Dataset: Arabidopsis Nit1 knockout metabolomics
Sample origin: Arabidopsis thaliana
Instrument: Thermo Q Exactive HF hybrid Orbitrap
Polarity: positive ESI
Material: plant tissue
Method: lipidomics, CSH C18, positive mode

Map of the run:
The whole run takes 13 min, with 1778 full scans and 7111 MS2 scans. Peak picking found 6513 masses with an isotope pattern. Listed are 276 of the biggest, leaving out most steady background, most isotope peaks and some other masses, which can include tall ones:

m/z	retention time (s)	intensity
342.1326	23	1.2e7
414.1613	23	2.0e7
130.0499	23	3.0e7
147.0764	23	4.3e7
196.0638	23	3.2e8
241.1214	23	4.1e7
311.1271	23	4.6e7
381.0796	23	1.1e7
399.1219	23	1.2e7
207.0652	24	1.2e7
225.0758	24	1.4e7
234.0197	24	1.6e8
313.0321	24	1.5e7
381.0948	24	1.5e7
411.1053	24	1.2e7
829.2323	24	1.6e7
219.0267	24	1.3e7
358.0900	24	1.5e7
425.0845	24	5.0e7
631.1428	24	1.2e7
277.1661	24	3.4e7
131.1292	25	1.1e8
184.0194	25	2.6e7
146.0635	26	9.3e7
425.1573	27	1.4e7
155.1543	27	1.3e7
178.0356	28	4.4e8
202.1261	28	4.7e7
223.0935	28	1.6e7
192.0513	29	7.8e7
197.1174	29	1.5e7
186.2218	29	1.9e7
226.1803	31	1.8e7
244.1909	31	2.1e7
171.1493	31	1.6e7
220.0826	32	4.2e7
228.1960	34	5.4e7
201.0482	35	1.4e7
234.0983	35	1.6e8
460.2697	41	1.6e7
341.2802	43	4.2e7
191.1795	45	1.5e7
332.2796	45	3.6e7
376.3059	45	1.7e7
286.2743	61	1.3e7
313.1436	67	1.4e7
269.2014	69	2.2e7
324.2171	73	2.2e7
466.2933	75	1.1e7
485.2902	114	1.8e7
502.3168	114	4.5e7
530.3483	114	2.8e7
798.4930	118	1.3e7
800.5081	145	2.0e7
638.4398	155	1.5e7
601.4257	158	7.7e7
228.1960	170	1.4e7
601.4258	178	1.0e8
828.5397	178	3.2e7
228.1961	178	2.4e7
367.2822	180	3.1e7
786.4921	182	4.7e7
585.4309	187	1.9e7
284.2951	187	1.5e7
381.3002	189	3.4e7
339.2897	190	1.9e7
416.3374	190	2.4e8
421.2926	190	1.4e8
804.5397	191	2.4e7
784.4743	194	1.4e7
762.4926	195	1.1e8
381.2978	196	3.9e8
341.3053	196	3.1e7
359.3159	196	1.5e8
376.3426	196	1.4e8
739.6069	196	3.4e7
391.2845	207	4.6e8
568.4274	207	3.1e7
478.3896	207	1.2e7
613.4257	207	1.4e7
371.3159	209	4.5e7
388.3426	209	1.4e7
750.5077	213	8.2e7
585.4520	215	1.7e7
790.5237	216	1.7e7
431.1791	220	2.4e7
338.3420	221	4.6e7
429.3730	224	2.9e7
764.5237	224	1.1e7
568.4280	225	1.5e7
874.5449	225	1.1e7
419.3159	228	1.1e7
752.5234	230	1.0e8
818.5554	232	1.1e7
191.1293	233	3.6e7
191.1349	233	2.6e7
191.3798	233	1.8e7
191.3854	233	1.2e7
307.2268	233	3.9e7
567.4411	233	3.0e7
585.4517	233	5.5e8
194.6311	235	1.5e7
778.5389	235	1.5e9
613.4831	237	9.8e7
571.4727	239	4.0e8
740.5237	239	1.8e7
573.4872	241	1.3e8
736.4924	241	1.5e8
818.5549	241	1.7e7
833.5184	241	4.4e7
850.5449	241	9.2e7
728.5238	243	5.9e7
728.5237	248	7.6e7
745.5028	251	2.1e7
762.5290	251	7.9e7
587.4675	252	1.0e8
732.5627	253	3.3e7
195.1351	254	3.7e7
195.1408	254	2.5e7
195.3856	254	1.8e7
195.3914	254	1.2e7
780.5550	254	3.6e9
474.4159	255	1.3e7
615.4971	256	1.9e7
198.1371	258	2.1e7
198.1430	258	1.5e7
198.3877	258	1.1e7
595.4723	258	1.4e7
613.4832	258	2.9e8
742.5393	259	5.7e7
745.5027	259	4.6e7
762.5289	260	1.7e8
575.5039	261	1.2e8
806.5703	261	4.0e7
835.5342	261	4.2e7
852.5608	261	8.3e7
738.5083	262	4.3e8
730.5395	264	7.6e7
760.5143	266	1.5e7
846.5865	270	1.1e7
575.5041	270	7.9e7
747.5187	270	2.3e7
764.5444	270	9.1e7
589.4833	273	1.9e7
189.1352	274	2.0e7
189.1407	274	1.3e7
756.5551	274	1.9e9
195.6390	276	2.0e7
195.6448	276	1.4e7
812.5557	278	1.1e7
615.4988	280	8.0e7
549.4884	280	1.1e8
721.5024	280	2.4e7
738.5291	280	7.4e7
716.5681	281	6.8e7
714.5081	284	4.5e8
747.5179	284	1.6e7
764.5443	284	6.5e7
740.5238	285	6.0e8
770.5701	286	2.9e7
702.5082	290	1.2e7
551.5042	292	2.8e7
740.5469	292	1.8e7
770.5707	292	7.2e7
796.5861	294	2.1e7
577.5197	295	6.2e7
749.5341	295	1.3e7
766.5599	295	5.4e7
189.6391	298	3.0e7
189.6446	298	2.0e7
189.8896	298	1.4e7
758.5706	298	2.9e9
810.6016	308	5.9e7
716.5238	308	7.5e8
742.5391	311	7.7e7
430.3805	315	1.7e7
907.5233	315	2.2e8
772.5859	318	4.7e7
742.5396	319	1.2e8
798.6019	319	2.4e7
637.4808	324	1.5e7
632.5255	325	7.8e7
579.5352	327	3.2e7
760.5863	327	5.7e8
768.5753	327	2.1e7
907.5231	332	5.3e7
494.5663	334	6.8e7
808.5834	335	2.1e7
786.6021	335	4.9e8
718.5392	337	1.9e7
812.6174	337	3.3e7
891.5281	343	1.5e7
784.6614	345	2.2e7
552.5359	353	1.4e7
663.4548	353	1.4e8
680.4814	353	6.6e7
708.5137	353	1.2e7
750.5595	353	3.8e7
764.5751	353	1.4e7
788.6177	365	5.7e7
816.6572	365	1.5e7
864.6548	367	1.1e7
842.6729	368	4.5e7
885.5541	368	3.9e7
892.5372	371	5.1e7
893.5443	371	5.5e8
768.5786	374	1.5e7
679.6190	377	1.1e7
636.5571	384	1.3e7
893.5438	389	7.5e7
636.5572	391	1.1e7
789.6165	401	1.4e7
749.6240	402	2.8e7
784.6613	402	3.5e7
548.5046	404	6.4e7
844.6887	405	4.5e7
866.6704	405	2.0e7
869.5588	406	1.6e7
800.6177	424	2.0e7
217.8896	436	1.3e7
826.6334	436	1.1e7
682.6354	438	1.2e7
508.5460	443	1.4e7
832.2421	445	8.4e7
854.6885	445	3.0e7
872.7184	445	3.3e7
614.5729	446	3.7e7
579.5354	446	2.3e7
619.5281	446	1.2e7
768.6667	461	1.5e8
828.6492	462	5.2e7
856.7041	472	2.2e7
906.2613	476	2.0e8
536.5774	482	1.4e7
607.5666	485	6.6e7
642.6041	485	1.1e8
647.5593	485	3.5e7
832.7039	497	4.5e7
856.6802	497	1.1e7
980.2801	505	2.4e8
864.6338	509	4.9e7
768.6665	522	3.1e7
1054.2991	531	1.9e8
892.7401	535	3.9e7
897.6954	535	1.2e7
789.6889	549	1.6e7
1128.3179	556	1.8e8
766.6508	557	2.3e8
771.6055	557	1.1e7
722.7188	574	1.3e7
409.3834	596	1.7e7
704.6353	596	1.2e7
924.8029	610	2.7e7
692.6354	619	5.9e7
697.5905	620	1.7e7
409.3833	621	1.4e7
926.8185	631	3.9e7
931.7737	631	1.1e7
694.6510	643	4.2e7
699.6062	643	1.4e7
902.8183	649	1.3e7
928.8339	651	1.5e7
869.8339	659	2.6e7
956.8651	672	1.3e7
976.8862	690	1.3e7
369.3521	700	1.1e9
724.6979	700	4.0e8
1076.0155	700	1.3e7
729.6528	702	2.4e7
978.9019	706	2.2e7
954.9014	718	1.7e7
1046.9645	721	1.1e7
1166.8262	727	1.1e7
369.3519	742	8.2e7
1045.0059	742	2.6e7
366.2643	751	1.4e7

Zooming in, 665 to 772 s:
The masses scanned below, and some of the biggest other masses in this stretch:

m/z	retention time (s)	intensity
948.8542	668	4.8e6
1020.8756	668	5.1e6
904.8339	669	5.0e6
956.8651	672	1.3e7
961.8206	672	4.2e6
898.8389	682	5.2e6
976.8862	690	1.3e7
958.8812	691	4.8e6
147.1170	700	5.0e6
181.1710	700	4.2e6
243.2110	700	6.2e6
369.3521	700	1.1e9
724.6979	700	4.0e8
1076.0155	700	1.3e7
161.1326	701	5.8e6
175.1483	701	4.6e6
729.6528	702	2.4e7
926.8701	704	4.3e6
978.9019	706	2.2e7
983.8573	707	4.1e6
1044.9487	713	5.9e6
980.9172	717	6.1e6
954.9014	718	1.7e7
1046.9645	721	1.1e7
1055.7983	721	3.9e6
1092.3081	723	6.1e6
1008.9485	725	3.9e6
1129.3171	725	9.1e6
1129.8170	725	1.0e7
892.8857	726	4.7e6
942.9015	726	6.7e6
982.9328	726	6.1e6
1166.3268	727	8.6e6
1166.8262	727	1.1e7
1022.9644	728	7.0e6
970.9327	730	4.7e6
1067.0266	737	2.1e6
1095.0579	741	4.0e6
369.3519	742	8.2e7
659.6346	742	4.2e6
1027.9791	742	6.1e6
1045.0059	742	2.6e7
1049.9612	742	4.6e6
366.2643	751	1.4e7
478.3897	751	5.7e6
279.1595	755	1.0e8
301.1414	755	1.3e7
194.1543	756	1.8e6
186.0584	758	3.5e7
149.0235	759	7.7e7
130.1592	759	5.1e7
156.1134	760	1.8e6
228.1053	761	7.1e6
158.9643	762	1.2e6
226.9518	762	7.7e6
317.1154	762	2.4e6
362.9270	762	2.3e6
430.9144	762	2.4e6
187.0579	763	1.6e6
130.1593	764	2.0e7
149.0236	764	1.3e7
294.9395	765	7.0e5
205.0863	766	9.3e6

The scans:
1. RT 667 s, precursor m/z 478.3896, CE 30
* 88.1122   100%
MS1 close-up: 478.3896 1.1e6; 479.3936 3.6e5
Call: Ion formula probably C29H52NO4+.

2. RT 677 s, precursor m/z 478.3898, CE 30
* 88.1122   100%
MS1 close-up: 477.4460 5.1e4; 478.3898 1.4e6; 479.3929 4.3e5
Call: The ion is C29H52NO4+. Class: Steroids and steroid derivatives.

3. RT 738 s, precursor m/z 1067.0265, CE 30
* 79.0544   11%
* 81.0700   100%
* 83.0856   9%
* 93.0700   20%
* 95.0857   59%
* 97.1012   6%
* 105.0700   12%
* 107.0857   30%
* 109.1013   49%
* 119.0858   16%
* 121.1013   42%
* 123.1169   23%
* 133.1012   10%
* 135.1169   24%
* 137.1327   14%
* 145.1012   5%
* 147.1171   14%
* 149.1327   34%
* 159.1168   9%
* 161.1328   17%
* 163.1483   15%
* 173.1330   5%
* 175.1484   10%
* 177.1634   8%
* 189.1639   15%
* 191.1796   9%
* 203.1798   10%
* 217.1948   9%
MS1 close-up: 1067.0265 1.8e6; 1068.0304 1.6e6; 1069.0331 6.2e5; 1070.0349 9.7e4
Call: Fragments with one fitting formula: 149.1327 C11H17+, 121.1013 C9H13+, 109.1013 C8H13+, 95.0857 C7H11+, 81.0700 C6H9+. No formula scored well. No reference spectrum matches.

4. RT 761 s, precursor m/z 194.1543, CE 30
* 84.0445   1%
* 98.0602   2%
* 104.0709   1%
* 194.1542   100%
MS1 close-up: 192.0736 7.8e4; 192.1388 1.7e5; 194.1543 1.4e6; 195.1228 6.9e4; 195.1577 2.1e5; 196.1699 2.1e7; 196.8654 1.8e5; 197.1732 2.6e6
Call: The ion is C12H20NO+.

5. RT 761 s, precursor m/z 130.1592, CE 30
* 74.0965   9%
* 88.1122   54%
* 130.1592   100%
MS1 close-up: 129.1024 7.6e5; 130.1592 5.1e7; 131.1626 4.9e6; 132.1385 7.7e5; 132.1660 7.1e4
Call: The ion is C8H20N+. Class: Organonitrogen compounds.

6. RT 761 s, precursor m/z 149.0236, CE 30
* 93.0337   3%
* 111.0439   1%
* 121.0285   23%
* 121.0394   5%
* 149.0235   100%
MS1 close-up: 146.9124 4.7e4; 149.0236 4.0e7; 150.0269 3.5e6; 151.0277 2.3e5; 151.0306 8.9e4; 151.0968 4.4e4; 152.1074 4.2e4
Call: Peaks explained: 121.0285 C7H5O2+, 93.0337 C6H5O+. The ion is C8H5O3+.

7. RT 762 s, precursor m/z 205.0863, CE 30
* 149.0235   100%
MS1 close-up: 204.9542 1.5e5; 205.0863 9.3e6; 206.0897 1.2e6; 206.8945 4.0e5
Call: The ion is C12H13O3+. May be an in-source fragment.

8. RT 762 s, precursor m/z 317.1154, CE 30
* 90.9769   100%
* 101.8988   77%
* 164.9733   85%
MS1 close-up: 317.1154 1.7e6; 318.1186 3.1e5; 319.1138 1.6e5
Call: The ion is C16H22KO4+. Another ion of the same compound would help confirm this. Some main peaks are unassigned, so the spectrum may be mixed.

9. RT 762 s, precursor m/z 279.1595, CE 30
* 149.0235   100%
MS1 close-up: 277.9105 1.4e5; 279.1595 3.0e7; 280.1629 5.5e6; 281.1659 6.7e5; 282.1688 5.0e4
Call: [M+H]+ of C16H22O4; a weak lead is Dibutyl phthalate, CCCCOC(=O)c1ccccc1C(=O)OCCCC or something close to it. Class: Benzene and substituted derivatives.
Structure candidates for C16H22O4 [M+H]+, most likely first:
Dibutyl phthalate, CCCCOC(=O)c1ccccc1C(=O)OCCCC (44%)
Diisobutyl phthalate, CC(C)COC(=O)c1ccccc1C(=O)OCC(C)C (7%)
Octyl hydrogen phthalate, CCCCCCCCOC(=O)c1ccccc1C(=O)O (5%)
other (44%)

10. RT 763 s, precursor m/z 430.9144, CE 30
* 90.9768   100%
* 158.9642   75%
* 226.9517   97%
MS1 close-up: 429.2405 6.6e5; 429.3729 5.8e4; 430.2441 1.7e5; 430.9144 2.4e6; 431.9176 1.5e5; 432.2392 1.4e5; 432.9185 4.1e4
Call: Likely salt cluster ion.

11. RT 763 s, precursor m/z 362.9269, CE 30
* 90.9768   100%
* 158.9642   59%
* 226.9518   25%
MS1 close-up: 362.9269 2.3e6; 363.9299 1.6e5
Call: Likely salt cluster ion.

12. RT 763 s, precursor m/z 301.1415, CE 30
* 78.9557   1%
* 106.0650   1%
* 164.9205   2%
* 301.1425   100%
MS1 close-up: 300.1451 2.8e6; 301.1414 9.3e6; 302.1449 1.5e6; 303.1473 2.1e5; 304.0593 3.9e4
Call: Ion formula probably C16H22NaO4+. A better scan would help confirm this.

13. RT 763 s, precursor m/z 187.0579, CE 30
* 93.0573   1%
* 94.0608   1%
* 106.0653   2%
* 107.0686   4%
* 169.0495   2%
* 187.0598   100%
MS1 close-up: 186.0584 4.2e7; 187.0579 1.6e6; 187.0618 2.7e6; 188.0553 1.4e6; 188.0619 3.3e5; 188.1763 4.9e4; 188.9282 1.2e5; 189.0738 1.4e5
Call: No formula scored well. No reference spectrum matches. The spectrum may be mixed.

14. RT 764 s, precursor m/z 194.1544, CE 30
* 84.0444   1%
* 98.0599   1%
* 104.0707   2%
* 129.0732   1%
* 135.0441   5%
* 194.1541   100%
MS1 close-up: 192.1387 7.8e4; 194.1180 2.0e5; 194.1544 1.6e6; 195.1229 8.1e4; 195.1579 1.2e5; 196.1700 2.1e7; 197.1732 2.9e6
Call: The ion is C12H20NO+. A better scan would help confirm this.

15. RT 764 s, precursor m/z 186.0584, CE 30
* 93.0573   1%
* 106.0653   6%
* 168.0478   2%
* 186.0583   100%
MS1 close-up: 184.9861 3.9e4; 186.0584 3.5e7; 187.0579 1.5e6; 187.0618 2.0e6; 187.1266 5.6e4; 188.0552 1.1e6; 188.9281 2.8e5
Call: Mass differences fit H2O to 168.0478. Ion formula probably C8H12NO2S+. This spectrum alone may not be enough to confirm it.

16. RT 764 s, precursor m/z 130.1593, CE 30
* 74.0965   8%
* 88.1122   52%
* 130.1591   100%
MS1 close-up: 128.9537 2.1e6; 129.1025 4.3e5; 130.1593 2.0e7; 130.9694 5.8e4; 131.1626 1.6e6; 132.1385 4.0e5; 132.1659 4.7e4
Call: Fragment formulas: 88.1122 C5H14N+, 74.0965 C4H12N+. The ion is C8H20N+. Class: Organonitrogen compounds.

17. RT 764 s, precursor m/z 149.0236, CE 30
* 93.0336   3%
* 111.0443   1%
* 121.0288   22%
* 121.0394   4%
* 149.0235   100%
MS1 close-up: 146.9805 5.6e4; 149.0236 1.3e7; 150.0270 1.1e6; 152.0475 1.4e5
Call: The ion is C8H5O3+.

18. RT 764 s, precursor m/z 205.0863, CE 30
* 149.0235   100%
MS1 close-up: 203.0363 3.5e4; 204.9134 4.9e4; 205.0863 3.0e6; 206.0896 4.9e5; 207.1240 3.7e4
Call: The ion is C12H13O3+. May be an in-source fragment.

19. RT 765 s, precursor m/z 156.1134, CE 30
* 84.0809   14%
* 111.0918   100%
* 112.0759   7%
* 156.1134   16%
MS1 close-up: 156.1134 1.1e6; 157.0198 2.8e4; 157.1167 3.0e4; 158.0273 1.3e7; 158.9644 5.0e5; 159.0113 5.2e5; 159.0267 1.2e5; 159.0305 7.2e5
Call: Ion C7H14N3O+, likely [M+H]+ of C7H13N3O; structure open. Class: Carboxylic acids and derivatives.

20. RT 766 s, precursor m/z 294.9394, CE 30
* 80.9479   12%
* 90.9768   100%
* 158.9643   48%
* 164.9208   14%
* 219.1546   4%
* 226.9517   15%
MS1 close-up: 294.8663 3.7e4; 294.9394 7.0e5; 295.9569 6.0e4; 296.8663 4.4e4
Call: Likely salt cluster ion.

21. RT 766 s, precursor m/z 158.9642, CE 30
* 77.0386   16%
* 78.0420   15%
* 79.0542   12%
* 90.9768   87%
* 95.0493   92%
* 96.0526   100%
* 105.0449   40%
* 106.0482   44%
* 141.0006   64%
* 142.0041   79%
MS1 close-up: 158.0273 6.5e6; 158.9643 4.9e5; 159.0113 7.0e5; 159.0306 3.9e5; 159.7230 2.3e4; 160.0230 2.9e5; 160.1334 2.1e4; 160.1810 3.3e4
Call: No formula scored well. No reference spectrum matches. The spectrum may be mixed.

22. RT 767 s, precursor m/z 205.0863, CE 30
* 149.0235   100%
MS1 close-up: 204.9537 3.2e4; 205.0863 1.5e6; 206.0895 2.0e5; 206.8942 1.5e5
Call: The ion is C12H13O3+. May be an in-source fragment.

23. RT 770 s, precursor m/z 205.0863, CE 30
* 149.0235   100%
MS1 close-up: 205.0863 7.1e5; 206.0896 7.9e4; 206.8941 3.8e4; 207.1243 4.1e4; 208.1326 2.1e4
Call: The ion is C12H13O3+.
Structure candidates for C12H14O4 [M+H-H2O]+, most likely first:
Diethyl phthalate, CCOC(=O)c1ccccc1C(=O)OCC (27%)
other (73%)

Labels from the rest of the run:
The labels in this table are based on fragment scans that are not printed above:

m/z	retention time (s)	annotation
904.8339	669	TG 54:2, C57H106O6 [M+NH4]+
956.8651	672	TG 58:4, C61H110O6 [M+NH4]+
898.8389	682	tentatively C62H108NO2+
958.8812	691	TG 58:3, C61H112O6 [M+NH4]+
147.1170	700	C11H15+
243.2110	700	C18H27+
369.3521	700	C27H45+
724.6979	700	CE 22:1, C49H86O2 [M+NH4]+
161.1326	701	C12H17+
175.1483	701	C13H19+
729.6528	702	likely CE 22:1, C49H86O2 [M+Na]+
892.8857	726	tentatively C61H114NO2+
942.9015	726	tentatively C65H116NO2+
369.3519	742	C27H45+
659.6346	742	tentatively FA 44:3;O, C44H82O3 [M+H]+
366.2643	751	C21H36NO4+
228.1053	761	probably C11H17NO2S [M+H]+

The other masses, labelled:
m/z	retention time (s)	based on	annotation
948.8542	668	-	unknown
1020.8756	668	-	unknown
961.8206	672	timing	probably [M+Na]+ of the molecule that gives 956.8651 (TG 58:4)
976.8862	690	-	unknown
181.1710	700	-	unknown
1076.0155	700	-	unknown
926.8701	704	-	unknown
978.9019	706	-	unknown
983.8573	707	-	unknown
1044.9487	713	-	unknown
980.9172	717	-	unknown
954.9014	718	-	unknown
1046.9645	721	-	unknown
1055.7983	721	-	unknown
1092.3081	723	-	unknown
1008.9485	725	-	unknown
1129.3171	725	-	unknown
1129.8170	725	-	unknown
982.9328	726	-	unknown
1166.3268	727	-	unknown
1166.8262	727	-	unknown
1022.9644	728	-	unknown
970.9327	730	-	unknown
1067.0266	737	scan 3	unknown
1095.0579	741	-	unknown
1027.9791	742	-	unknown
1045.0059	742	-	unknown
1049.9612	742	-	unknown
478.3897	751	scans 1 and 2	tentatively C29H52NO4+
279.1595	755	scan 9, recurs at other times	tentatively Dibutyl phthalate or an isomer, C16H22O4 [M+H]+, usually a lab contaminant (perhaps background, or a peak's tail)
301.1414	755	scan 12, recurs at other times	tentatively C16H22NaO4+ (perhaps background, or a peak's tail)
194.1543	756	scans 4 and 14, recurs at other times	C12H20NO+ (perhaps background, or a peak's tail)
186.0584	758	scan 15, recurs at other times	tentatively C8H12NO2S+ (perhaps background, or a peak's tail)
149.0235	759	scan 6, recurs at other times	C8H5O3+ (perhaps background, or a peak's tail)
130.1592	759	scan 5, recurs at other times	C8H20N+ (perhaps background, or a peak's tail)
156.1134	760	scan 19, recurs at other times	probably C7H13N3O [M+H]+ (perhaps background, or a peak's tail)
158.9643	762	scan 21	unknown
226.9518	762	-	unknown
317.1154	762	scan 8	probably C16H22KO4+ (the spectrum may be mixed)
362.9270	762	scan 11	probably a salt cluster ion
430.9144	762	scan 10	probably a salt cluster ion
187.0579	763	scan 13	unknown
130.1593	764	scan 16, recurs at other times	C8H20N+ (perhaps background, or a peak's tail)
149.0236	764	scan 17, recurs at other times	C8H5O3+ (perhaps background, or a peak's tail)
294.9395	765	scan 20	probably a salt cluster ion
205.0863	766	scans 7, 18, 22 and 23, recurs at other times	C12H13O3+ (perhaps background, or a peak's tail)

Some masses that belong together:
- At 672 s, 2 masses probably come from one molecule, TG 58:4 (C61H110O6): 956.8651 [M+NH4]+ and 961.8206 [M+Na]+.